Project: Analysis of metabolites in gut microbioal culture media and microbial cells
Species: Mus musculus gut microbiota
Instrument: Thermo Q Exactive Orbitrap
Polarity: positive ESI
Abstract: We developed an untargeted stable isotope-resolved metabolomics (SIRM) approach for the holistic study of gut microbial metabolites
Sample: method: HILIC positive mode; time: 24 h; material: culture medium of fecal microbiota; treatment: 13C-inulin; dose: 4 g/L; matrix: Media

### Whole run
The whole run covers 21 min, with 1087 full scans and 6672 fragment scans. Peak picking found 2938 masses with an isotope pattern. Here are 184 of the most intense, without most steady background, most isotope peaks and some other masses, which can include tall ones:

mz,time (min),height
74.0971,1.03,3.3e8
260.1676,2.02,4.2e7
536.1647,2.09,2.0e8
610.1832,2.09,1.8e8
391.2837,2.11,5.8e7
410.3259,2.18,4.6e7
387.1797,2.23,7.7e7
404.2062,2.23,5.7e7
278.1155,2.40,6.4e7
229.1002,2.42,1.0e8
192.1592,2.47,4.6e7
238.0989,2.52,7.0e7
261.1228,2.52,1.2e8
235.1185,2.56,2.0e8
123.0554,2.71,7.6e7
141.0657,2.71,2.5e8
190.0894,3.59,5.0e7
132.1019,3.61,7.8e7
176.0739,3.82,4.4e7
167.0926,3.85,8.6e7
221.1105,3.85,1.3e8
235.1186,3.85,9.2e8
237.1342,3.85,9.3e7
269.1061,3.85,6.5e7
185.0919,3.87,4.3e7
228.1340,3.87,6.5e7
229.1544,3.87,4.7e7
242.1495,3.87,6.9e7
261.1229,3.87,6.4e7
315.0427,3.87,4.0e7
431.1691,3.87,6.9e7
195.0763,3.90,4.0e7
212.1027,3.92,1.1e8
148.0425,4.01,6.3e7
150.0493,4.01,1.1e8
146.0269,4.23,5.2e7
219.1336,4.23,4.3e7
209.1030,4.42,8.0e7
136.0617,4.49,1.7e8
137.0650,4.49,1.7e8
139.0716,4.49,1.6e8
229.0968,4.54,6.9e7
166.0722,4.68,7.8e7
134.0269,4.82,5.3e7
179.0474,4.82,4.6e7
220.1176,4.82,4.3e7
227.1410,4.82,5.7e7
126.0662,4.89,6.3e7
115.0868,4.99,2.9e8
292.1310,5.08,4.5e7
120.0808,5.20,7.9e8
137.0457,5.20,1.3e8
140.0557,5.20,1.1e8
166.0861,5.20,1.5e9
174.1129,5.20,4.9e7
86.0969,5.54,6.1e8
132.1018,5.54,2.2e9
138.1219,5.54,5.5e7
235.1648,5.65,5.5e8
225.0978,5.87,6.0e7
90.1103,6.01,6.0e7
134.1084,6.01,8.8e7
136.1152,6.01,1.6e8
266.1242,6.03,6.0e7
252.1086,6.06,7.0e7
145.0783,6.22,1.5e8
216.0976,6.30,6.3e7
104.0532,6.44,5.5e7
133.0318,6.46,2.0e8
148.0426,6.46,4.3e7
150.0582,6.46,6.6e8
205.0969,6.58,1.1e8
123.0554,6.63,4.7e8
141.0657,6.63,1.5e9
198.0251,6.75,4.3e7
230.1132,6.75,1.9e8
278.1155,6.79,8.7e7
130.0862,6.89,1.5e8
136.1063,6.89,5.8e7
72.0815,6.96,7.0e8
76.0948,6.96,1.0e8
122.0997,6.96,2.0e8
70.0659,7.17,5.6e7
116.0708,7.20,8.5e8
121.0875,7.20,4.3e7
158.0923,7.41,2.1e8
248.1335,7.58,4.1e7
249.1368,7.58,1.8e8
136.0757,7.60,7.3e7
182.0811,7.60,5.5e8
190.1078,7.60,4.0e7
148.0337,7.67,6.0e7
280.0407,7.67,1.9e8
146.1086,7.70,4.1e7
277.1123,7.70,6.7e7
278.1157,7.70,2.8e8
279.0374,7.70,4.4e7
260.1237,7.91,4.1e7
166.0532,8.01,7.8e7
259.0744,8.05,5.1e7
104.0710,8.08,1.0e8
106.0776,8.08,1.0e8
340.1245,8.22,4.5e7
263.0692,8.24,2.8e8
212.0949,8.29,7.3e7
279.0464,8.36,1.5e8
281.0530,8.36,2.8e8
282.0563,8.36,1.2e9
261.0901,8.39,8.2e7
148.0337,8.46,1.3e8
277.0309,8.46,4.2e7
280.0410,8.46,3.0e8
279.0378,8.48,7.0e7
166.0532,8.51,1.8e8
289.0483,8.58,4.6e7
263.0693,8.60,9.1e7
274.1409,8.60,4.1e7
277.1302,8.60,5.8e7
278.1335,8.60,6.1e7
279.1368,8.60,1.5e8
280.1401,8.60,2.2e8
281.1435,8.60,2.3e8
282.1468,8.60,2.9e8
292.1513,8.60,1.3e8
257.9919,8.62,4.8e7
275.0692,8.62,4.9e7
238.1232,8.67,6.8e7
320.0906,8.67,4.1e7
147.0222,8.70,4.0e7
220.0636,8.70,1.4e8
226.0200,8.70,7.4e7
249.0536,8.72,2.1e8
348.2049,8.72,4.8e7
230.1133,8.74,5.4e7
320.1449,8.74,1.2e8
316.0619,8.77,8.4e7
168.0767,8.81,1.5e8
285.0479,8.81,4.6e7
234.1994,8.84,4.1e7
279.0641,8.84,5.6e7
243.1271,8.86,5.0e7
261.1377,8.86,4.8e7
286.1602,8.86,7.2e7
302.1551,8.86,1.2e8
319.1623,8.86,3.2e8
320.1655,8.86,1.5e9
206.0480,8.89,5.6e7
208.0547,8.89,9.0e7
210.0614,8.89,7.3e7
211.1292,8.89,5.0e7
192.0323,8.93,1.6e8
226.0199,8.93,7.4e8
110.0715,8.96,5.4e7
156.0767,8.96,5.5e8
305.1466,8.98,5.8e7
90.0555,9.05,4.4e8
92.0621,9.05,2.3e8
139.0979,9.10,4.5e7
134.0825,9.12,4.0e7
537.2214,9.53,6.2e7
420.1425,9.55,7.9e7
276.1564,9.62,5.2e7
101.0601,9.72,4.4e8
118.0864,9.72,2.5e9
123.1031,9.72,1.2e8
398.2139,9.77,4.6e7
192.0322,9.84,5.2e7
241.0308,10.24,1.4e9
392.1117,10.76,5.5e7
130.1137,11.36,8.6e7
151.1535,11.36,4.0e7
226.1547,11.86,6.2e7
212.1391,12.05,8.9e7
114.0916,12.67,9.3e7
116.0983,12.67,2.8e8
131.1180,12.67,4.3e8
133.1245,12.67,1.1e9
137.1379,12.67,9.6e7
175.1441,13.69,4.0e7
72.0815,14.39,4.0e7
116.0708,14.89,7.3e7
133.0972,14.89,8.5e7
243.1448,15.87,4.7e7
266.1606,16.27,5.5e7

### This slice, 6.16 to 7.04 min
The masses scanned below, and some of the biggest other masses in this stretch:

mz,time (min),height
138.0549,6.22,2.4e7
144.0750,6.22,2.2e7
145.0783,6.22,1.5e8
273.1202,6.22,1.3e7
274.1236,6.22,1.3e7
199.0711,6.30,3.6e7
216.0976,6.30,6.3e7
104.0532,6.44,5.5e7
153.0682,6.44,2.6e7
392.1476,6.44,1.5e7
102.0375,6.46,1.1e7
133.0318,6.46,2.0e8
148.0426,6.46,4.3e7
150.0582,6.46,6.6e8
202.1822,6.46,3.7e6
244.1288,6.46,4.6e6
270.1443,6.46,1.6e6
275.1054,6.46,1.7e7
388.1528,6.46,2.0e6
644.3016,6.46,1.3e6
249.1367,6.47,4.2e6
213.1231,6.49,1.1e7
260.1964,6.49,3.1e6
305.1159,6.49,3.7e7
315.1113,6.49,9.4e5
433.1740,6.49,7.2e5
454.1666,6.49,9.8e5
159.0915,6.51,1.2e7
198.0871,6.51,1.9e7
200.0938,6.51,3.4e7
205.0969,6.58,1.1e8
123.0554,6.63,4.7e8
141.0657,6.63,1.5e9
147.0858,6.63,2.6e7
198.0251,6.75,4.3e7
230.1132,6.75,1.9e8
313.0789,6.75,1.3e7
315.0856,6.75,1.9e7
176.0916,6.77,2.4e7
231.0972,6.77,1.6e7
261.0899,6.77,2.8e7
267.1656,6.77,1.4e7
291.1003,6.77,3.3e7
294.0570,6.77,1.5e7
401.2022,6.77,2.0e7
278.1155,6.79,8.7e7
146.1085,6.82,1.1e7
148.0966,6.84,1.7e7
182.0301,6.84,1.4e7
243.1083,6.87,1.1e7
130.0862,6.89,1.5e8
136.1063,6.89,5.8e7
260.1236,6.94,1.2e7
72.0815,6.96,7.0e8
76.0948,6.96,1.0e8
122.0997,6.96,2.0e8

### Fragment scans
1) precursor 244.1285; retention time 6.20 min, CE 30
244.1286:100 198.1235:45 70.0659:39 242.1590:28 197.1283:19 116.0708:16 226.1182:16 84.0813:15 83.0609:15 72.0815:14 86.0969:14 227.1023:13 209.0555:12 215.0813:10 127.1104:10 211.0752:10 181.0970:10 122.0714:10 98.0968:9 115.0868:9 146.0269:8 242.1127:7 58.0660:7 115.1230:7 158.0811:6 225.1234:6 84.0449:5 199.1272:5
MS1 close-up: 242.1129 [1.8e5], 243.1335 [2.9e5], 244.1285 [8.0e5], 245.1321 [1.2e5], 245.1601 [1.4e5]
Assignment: Ion C10H18N3O4+, likely [M+H]+ of C10H17N3O4; structure open. Likely class: Carboxylic acids and derivatives.
Peak assignments: 58.0660 C3H8N+; 70.0659 C4H8N+; 72.0815 C4H10N+; 83.0609 C4H7N2+; 84.0449 C4H6NO+; 84.0813 C5H10N+; 86.0969 C5H12N+; 98.0968 C6H12N+; 115.0868 C5H11N2O+; 115.1230 C6H15N2+; 116.0708 C5H10NO2+; 122.0714 C6H8N3+; 158.0811 C7H12NO3+; 181.0970 C9H13N2O2+; 198.1235 C9H16N3O2+; 226.1182 C10H16N3O3+; 227.1023 C10H15N2O4+; 244.1286 C10H18N3O4+ (precursor)

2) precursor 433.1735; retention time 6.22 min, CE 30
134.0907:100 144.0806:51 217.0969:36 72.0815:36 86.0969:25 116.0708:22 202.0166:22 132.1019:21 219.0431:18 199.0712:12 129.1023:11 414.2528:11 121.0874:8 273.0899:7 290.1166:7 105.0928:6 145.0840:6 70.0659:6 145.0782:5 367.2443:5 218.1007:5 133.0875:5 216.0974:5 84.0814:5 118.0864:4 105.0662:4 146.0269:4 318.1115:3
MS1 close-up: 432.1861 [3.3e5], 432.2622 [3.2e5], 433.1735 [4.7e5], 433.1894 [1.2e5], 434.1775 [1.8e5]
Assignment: Low-mass fragments fit 144.0806 C10H10N+, 116.0708 C5H10NO2+, 86.0969 C5H12N+, 72.0815 C4H10N+, 70.0659 C4H8N+. Possible markers: 86.0969 (leucine or isoleucine immonium). Formula: undetermined. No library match.

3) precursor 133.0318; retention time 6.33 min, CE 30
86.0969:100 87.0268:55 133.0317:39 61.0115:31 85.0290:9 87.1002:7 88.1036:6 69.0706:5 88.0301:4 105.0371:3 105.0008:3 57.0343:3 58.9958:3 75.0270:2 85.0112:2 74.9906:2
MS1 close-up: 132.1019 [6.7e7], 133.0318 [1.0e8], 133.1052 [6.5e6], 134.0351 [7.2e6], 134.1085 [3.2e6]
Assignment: Neutral losses: CH2O2 to 87.0268. Low-mass fragments fit 85.0290 C4H5O2+, 69.0706 C5H9+. Formula: undetermined. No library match.

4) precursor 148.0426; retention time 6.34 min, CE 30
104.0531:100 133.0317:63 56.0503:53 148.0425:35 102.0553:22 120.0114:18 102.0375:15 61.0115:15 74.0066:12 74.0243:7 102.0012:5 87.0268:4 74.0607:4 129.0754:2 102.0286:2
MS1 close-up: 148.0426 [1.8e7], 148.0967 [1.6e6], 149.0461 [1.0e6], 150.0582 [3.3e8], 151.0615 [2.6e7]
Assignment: The ion is C5H10NO2S+.
Peak assignments: 56.0503 C3H6N+; 61.0115 C2H5S+; 74.0066 C2H4NS+; 74.0243 C2H4NO2+; 74.0607 C3H8NO+; 87.0268 C4H7S+; 102.0012 C3H4NOS+; 102.0375 C4H8NS+; 102.0553 C4H8NO2+; 104.0531 C4H10NS+; 120.0114 C3H6NO2S+; 148.0425 C5H10NO2S+ (precursor)

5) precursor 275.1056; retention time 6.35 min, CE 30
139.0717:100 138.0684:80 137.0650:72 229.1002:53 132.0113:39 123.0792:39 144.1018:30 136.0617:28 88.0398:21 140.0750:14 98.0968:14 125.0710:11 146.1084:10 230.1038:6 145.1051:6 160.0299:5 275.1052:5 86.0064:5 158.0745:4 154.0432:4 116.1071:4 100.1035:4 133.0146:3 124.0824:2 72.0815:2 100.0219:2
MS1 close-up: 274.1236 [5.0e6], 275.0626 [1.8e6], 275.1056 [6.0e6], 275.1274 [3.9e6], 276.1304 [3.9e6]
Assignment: Ion C11H19N2O4S+, likely [M+H]+ of C11H18N2O4S; structure open. Likely class: Carboxylic acids and derivatives. A better scan would help confirm this.
Peak assignments: 86.0064 C3H4NS+; 88.0398 C3H6NO2+; 98.0968 C6H12N+; 125.0710 C6H9N2O+; 132.0113 C4H6NO2S+; 138.0684 C8H10O2+•; 139.0717 C3H11N2O4+; 144.1018 C7H14NO2+; 229.1002 C10H17N2O2S+; 275.1052 C11H19N2O4S+ (precursor)

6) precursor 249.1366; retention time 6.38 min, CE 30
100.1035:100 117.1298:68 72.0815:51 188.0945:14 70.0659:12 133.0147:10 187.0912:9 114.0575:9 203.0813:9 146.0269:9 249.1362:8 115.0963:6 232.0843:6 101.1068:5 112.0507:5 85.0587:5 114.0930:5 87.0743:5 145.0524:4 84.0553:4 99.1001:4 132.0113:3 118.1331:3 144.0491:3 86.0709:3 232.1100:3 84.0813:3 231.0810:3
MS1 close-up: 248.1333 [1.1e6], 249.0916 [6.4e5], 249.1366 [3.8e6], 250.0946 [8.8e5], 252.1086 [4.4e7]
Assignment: Low-mass fragments fit 72.0815 C4H10N+, 70.0659 C4H8N+. Formula: undetermined. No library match.

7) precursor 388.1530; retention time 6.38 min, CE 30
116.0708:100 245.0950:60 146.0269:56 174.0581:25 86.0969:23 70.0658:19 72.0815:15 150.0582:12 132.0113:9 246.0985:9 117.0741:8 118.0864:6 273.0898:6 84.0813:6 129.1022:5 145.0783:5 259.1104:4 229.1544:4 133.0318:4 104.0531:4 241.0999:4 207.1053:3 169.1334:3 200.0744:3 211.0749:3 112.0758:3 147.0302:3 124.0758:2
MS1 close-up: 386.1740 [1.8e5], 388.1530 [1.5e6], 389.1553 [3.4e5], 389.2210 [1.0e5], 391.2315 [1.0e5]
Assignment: Low-mass fragments fit 118.0864 C5H12NO2+, 116.0708 C5H10NO2+, 86.0969 C5H12N+, 84.0813 C5H10N+, 72.0815 C4H10N+, 70.0658 C4H8N+. Possible markers: 86.0969 (leucine or isoleucine immonium), 70.0658 (proline immonium). Tentative formulas, best first: C16H26N3O6S+ 0.18. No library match.

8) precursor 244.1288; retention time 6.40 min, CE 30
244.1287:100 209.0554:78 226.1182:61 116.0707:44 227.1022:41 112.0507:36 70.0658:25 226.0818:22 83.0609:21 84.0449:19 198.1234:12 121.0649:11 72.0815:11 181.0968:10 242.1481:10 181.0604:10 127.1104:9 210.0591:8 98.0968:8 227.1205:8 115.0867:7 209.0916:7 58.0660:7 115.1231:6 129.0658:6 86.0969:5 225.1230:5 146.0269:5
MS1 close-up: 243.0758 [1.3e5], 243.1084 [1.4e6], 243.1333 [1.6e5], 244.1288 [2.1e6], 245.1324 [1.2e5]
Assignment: Ion C10H18N3O4+, likely [M+H]+ of C10H17N3O4; structure open. Likely class: Carboxylic acids and derivatives.
Peak assignments: 58.0660 C3H8N+; 70.0658 C4H8N+; 72.0815 C4H10N+; 83.0609 C4H7N2+; 84.0449 C4H6NO+; 86.0969 C5H12N+; 98.0968 C6H12N+; 112.0507 C4H6N3O+; 115.0867 C5H11N2O+; 115.1231 C6H15N2+; 116.0707 C5H10NO2+; 121.0649 C8H9O+; 129.0658 C5H9N2O2+; 181.0604 C8H9N2O3+; 181.0968 C9H13N2O2+; 198.1234 C9H16N3O2+; 209.0916 C10H13N2O3+; 226.1182 C10H16N3O3+; 227.1022 C10H15N2O4+; 244.1287 C10H18N3O4+ (precursor)
Ranked candidates for C10H17N3O4 [M+H]+: glutaminylproline, NC(=O)CCC(N)C(=O)N1CCCC1C(=O)O: 23%; something else: 77%

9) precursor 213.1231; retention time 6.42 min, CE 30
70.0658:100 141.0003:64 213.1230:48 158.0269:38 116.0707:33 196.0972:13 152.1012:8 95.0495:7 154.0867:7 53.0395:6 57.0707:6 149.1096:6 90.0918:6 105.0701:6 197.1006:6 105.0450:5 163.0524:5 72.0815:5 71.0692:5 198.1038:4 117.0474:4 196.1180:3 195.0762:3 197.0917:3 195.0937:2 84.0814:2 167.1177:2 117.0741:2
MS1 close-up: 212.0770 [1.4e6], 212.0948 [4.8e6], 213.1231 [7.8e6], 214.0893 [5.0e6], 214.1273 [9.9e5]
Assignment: Ion C10H17N2O3+, likely [M+H]+ of C10H16N2O3; structure open. Likely class: Carboxylic acids and derivatives.
Peak assignments: 53.0395 C4H5+; 57.0707 C4H9+; 70.0658 C4H8N+; 72.0815 C4H10N+; 90.0918 C4H12NO+; 95.0495 C6H7O+; 105.0450 C6H5N2+; 105.0701 C8H9+; 116.0707 C5H10NO2+; 154.0867 C8H12NO2+; 196.0972 C10H14NO3+; 213.1230 C10H17N2O3+ (precursor)
Ranked candidates for C10H16N2O3 [M+H]+: Pro-Pro, O=C(O)C1CCCN1C(=O)C1CCCN1: 48%; something else: 52%

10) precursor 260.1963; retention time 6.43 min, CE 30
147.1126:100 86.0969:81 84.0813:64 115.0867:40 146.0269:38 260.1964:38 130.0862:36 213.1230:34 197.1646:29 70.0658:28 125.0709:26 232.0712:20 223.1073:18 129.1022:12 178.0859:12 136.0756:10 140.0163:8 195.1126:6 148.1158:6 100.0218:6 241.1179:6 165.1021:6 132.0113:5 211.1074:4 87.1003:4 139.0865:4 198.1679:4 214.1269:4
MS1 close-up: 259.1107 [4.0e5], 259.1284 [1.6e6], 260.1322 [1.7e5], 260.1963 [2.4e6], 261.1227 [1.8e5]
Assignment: Ion C12H26N3O3+, likely [M+H]+ of C12H25N3O3; structure open. Likely class: Carboxylic acids and derivatives.
Peak assignments: 70.0658 C4H8N+; 84.0813 C5H10N+; 86.0969 C5H12N+; 115.0867 C5H11N2O+; 125.0709 C6H9N2O+; 129.1022 C6H13N2O+; 130.0862 C6H12NO2+; 136.0756 C8H10NO+; 139.0865 C7H11N2O+; 147.1126 C6H15N2O2+; 165.1021 C9H13N2O+; 197.1646 C11H21N2O+; 260.1964 C12H26N3O3+ (precursor)

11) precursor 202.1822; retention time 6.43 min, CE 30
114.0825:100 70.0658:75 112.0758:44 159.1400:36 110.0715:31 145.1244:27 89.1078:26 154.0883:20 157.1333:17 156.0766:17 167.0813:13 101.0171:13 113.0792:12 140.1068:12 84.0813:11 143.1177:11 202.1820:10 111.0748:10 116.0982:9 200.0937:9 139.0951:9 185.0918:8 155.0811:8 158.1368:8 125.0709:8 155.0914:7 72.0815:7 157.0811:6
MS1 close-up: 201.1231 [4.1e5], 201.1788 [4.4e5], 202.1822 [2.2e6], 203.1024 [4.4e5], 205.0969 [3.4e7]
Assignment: Low-mass fragments fit 84.0813 C5H10N+, 72.0815 C4H10N+, 70.0658 C4H8N+. Possible markers: 70.0658 (proline immonium). Formula: undetermined. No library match.

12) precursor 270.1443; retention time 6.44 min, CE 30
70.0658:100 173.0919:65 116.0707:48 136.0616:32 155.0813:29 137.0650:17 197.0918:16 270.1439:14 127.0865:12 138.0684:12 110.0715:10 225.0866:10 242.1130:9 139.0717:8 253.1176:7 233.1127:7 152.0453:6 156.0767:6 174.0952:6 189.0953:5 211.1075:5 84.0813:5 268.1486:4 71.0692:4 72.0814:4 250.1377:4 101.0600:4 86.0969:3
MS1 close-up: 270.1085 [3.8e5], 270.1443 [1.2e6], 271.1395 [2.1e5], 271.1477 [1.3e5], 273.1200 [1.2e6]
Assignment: [M+H]+ of C12H19N3O4; probably Pro-Gly-Pro, O=C(NCC(=O)N1CCCC1C(=O)O)C1CCCN1 or a near isomer.
Peak assignments: 70.0658 C4H8N+; 84.0813 C5H10N+; 110.0715 C5H8N3+; 116.0707 C5H10NO2+; 127.0865 C6H11N2O+; 136.0616 C4H10NO4+; 138.0684 C8H10O2+•; 139.0717 C3H11N2O4+; 152.0453 C6H6N3O2+; 155.0813 C7H11N2O2+; 156.0767 C6H10N3O2+; 173.0919 C7H13N2O3+; 197.0918 C9H13N2O3+; 211.1075 C10H15N2O3+; 225.0866 C10H13N2O4+; 242.1130 C10H16N3O4+; 253.1176 C12H17N2O4+; 270.1439 C12H20N3O4+ (precursor)
Ranked candidates for C12H19N3O4 [M+H]+: Pro-Gly-Pro, O=C(NCC(=O)N1CCCC1C(=O)O)C1CCCN1: 30%; something else: 70%

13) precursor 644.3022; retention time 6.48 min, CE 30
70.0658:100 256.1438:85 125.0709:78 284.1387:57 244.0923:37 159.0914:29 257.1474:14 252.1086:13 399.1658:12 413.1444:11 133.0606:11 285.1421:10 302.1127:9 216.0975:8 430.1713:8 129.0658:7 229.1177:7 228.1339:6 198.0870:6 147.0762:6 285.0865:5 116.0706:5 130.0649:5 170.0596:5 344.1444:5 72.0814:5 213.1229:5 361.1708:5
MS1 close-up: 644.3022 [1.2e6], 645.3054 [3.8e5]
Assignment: Ion C30H42N7O9+, likely [M+H]+ of C30H41N7O9; structure open. Likely class: Polypeptides.
Peak assignments: 70.0658 C4H8N+; 72.0814 C4H10N+; 116.0706 C5H10NO2+; 125.0709 C6H9N2O+; 129.0658 C5H9N2O2+; 130.0649 C9H8N+; 133.0606 C4H9N2O3+; 147.0762 C5H11N2O3+; 159.0914 C10H11N2+; 170.0596 C11H8NO+; 198.0870 C8H12N3O3+; 213.1229 C10H17N2O3+; 216.0975 C8H14N3O4+; 228.1339 C10H18N3O3+; 244.0923 C9H14N3O5+; 285.0865 C15H13N2O4+; 430.1713 C20H24N5O6+
Ranked candidates for C30H41N7O9 [M+H]+: CC(C)C(NC(=O)C(CCC(N)=O)NC(=O)C(CC(=O)O)NC(=O)C(Cc1c[nH]c2ccccc12)NC(=O)C1CCCN1)C(=O)O (in silico): 19%; something else: 81%

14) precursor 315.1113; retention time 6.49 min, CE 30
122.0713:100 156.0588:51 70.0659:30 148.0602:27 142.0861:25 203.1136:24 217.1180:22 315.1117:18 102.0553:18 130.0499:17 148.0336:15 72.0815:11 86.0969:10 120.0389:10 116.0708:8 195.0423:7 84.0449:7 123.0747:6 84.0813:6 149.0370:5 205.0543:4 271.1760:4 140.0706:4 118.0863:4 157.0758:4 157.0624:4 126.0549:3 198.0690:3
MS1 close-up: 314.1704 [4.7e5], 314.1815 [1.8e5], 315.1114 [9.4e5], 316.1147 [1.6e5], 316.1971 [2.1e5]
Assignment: Low-mass fragments fit 130.0499 C5H8NO3+, 122.0713 C6H8N3+, 116.0708 C5H10NO2+, 102.0553 C4H8NO2+, 86.0969 C5H12N+, 84.0813 C5H10N+, 84.0449 C4H6NO+, 72.0815 C4H10N+, 70.0659 C4H8N+. Possible markers: 70.0659 (proline immonium). Tentative formulas, best first: C12H19N4O4S+ 0.09. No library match.

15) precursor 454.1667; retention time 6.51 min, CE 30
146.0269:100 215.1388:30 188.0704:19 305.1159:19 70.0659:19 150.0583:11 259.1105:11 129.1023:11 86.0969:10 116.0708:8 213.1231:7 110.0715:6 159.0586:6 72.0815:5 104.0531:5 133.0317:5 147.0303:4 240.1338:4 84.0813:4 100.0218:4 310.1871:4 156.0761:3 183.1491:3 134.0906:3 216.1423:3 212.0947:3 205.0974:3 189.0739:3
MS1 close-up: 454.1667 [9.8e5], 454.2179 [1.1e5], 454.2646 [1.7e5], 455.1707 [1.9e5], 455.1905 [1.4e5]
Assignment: Low-mass fragments fit 116.0708 C5H10NO2+, 110.0715 C5H8N3+, 86.0969 C5H12N+, 70.0659 C4H8N+. Possible markers: 70.0659 (proline immonium). Tentative formulas, best first: C17H32N3O7S2+ 0.20. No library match.

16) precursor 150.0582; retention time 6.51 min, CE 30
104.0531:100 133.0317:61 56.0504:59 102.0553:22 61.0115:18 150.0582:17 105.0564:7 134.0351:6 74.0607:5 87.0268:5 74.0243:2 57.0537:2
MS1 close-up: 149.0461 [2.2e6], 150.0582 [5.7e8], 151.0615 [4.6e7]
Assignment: Level 2: Methionine | C5H11NO2S | [M+H]+ | CSCCC(N)C(=O)O. (Carboxylic acids and derivatives).
Peak assignments: 56.0504 C3H6N+; 61.0115 C2H5S+; 74.0243 C2H4NO2+; 74.0607 C3H8NO+; 87.0268 C4H7S+; 102.0553 C4H8NO2+; 104.0531 C4H10NS+; 133.0317 C5H9O2S+; 150.0582 C5H12NO2S+ (precursor)

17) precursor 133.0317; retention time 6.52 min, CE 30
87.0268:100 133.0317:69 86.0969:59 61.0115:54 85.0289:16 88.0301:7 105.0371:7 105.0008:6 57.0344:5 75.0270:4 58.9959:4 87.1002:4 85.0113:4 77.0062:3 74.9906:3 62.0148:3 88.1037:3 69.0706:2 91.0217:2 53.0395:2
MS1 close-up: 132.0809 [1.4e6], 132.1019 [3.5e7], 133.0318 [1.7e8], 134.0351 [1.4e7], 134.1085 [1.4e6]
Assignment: Appears at about the same time as scan 16, and together they fit one molecule, C5H11NO2S, as [M+H]+ there and [M+H-NH3]+ here. Going by this scan only: Neutral losses: CH2O2 to 87.0268, CH4S to 85.0289. Low-mass fragments fit 85.0289 C4H5O2+, 57.0344 C3H5O+. Formula: undetermined. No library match.

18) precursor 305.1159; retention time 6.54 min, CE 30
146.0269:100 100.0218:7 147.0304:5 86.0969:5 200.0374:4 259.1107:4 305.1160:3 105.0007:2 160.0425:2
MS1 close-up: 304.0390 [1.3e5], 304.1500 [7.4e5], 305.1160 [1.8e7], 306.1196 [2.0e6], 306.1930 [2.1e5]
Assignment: Ion C12H21N2O5S+, likely [M+H]+ of C12H20N2O5S; structure open. Likely class: Carboxylic acids and derivatives.
Peak assignments: 86.0969 C5H12N+; 100.0218 C4H6NS+; 146.0269 C5H8NO2S+; 200.0374 C8H10NO3S+; 305.1160 C12H21N2O5S+ (precursor)

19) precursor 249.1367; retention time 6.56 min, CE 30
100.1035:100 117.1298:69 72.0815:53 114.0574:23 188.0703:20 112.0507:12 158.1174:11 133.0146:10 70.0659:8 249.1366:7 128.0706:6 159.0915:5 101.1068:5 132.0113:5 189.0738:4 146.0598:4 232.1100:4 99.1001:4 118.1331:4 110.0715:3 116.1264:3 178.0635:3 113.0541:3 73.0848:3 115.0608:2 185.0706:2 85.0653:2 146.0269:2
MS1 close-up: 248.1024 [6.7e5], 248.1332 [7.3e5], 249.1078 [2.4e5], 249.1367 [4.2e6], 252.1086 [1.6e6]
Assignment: Low-mass fragments fit 112.0507 C4H6N3O+, 72.0815 C4H10N+, 70.0659 C4H8N+. Formula: undetermined. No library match.

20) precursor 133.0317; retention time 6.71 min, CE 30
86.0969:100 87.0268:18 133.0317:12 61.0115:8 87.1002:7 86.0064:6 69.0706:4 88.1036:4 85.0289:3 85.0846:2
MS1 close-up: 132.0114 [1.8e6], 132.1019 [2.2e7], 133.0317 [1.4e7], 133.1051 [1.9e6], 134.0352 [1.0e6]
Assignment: Appears at about the same time as scan 16, and together they fit one molecule, C5H11NO2S, as [M+H]+ there and [M+H-NH3]+ here. Going by this scan only: Neutral losses: CH2O2 to 87.0268. Formula: undetermined. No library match.

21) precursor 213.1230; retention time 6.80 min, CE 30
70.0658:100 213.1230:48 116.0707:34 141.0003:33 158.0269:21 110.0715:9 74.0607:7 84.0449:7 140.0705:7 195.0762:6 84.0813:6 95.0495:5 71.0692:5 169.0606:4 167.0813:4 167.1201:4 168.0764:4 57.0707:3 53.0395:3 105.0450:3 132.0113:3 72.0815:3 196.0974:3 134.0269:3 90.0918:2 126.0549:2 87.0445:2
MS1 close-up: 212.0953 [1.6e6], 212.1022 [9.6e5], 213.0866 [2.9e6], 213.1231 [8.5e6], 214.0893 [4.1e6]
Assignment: Ion C10H17N2O3+, likely [M+H]+ of C10H16N2O3; structure open. Likely class: Carboxylic acids and derivatives.
Peak assignments: 70.0658 C4H8N+; 74.0607 C3H8NO+; 84.0449 C4H6NO+; 84.0813 C5H10N+; 95.0495 C6H7O+; 116.0707 C5H10NO2+; 140.0705 C7H10NO2+; 169.0606 C7H9N2O3+; 213.1230 C10H17N2O3+ (precursor)
Ranked candidates for C10H16N2O3 [M+H]+: Pro-Pro, O=C(O)C1CCCN1C(=O)C1CCCN1: 48%; something else: 52%

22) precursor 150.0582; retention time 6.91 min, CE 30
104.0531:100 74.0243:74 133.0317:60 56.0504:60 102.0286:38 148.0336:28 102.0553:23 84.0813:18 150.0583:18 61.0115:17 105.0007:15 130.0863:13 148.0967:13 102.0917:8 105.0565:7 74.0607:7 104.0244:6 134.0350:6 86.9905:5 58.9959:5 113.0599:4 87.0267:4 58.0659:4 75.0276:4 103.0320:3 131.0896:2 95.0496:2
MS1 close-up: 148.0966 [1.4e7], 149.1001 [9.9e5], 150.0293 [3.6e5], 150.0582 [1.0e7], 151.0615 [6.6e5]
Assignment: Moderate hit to Methionine, CSCCC(N)C(=O)O; C5H11NO2S as [M+H]+. The formula is firmer than the structure. Belongs to Carboxylic acids and derivatives.
Peak assignments: 56.0504 C3H6N+; 61.0115 C2H5S+; 74.0243 C2H4NO2+; 74.0607 C3H8NO+; 87.0267 C4H7S+; 102.0553 C4H8NO2+; 104.0531 C4H10NS+; 105.0007 C3H5O2S+; 133.0317 C5H9O2S+; 150.0583 C5H12NO2S+ (precursor)

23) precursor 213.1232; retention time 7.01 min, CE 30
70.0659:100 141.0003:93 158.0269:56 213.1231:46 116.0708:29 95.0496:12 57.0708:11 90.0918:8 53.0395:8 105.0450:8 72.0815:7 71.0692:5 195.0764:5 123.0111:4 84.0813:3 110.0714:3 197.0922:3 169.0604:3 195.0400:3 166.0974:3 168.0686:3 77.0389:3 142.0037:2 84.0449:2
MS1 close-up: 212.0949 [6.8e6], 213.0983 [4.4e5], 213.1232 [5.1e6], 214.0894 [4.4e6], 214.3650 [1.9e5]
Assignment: Ion C10H17N2O3+, likely [M+H]+ of C10H16N2O3; structure open. Likely class: Carboxylic acids and derivatives.
Peak assignments: 53.0395 C4H5+; 57.0708 C4H9+; 70.0659 C4H8N+; 72.0815 C4H10N+; 90.0918 C4H12NO+; 95.0496 C6H7O+; 105.0450 C6H5N2+; 116.0708 C5H10NO2+; 213.1231 C10H17N2O3+ (precursor)
Ranked candidates for C10H16N2O3 [M+H]+: Pro-Pro, O=C(O)C1CCCN1C(=O)C1CCCN1: 48%; something else: 52%

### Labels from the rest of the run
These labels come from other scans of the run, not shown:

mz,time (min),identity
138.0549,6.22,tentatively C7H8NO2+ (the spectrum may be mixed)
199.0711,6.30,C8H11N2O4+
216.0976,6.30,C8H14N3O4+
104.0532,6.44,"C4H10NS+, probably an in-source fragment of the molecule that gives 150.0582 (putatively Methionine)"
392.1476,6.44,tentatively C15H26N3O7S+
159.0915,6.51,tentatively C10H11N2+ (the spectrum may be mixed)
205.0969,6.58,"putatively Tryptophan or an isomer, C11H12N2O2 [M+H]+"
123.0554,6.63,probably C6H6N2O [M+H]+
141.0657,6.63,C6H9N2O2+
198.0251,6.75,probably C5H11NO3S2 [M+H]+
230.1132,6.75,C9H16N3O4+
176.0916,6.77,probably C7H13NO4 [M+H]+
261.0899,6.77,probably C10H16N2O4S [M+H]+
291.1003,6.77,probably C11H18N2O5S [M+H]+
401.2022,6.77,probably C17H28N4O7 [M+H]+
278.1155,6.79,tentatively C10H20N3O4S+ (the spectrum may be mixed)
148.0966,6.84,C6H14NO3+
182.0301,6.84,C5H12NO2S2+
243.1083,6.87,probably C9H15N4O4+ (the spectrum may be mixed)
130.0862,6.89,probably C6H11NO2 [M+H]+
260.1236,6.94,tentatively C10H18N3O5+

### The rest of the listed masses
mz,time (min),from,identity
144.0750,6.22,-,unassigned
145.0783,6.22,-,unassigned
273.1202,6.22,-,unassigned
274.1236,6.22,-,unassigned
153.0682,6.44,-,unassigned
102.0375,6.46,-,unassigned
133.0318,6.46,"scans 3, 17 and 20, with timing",probably [M+H-NH3]+ of the molecule that gives 150.0582 (putatively Methionine)
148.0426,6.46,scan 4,C5H10NO2S+
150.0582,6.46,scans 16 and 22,"putatively Methionine, C5H11NO2S [M+H]+"
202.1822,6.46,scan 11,unassigned
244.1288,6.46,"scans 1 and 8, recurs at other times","probably C10H17N3O4 [M+H]+ (perhaps background, or a peak's tail)"
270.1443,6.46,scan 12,"likely Pro-Gly-Pro or an isomer, C12H19N3O4 [M+H]+"
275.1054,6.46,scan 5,probably C11H18N2O4S [M+H]+
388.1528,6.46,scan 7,unassigned
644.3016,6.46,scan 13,probably C30H41N7O9 [M+H]+
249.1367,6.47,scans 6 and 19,unassigned
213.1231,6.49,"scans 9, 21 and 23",probably C10H16N2O3 [M+H]+
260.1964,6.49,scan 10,probably C12H25N3O3 [M+H]+
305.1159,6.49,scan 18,probably C12H20N2O5S [M+H]+
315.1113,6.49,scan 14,unassigned
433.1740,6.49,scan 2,unassigned
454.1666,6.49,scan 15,unassigned
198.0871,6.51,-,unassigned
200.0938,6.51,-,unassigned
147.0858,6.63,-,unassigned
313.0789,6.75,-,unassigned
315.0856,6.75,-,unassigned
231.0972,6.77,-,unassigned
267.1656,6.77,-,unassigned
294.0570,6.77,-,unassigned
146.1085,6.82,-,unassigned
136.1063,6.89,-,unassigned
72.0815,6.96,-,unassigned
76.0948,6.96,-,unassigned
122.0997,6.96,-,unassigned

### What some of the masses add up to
- At 6.46 min, 3 masses probably come from one molecule, putatively Methionine (C5H11NO2S): 150.0582 [M+H]+, 133.0318 [M+H-NH3]+ and 104.0532 fragment.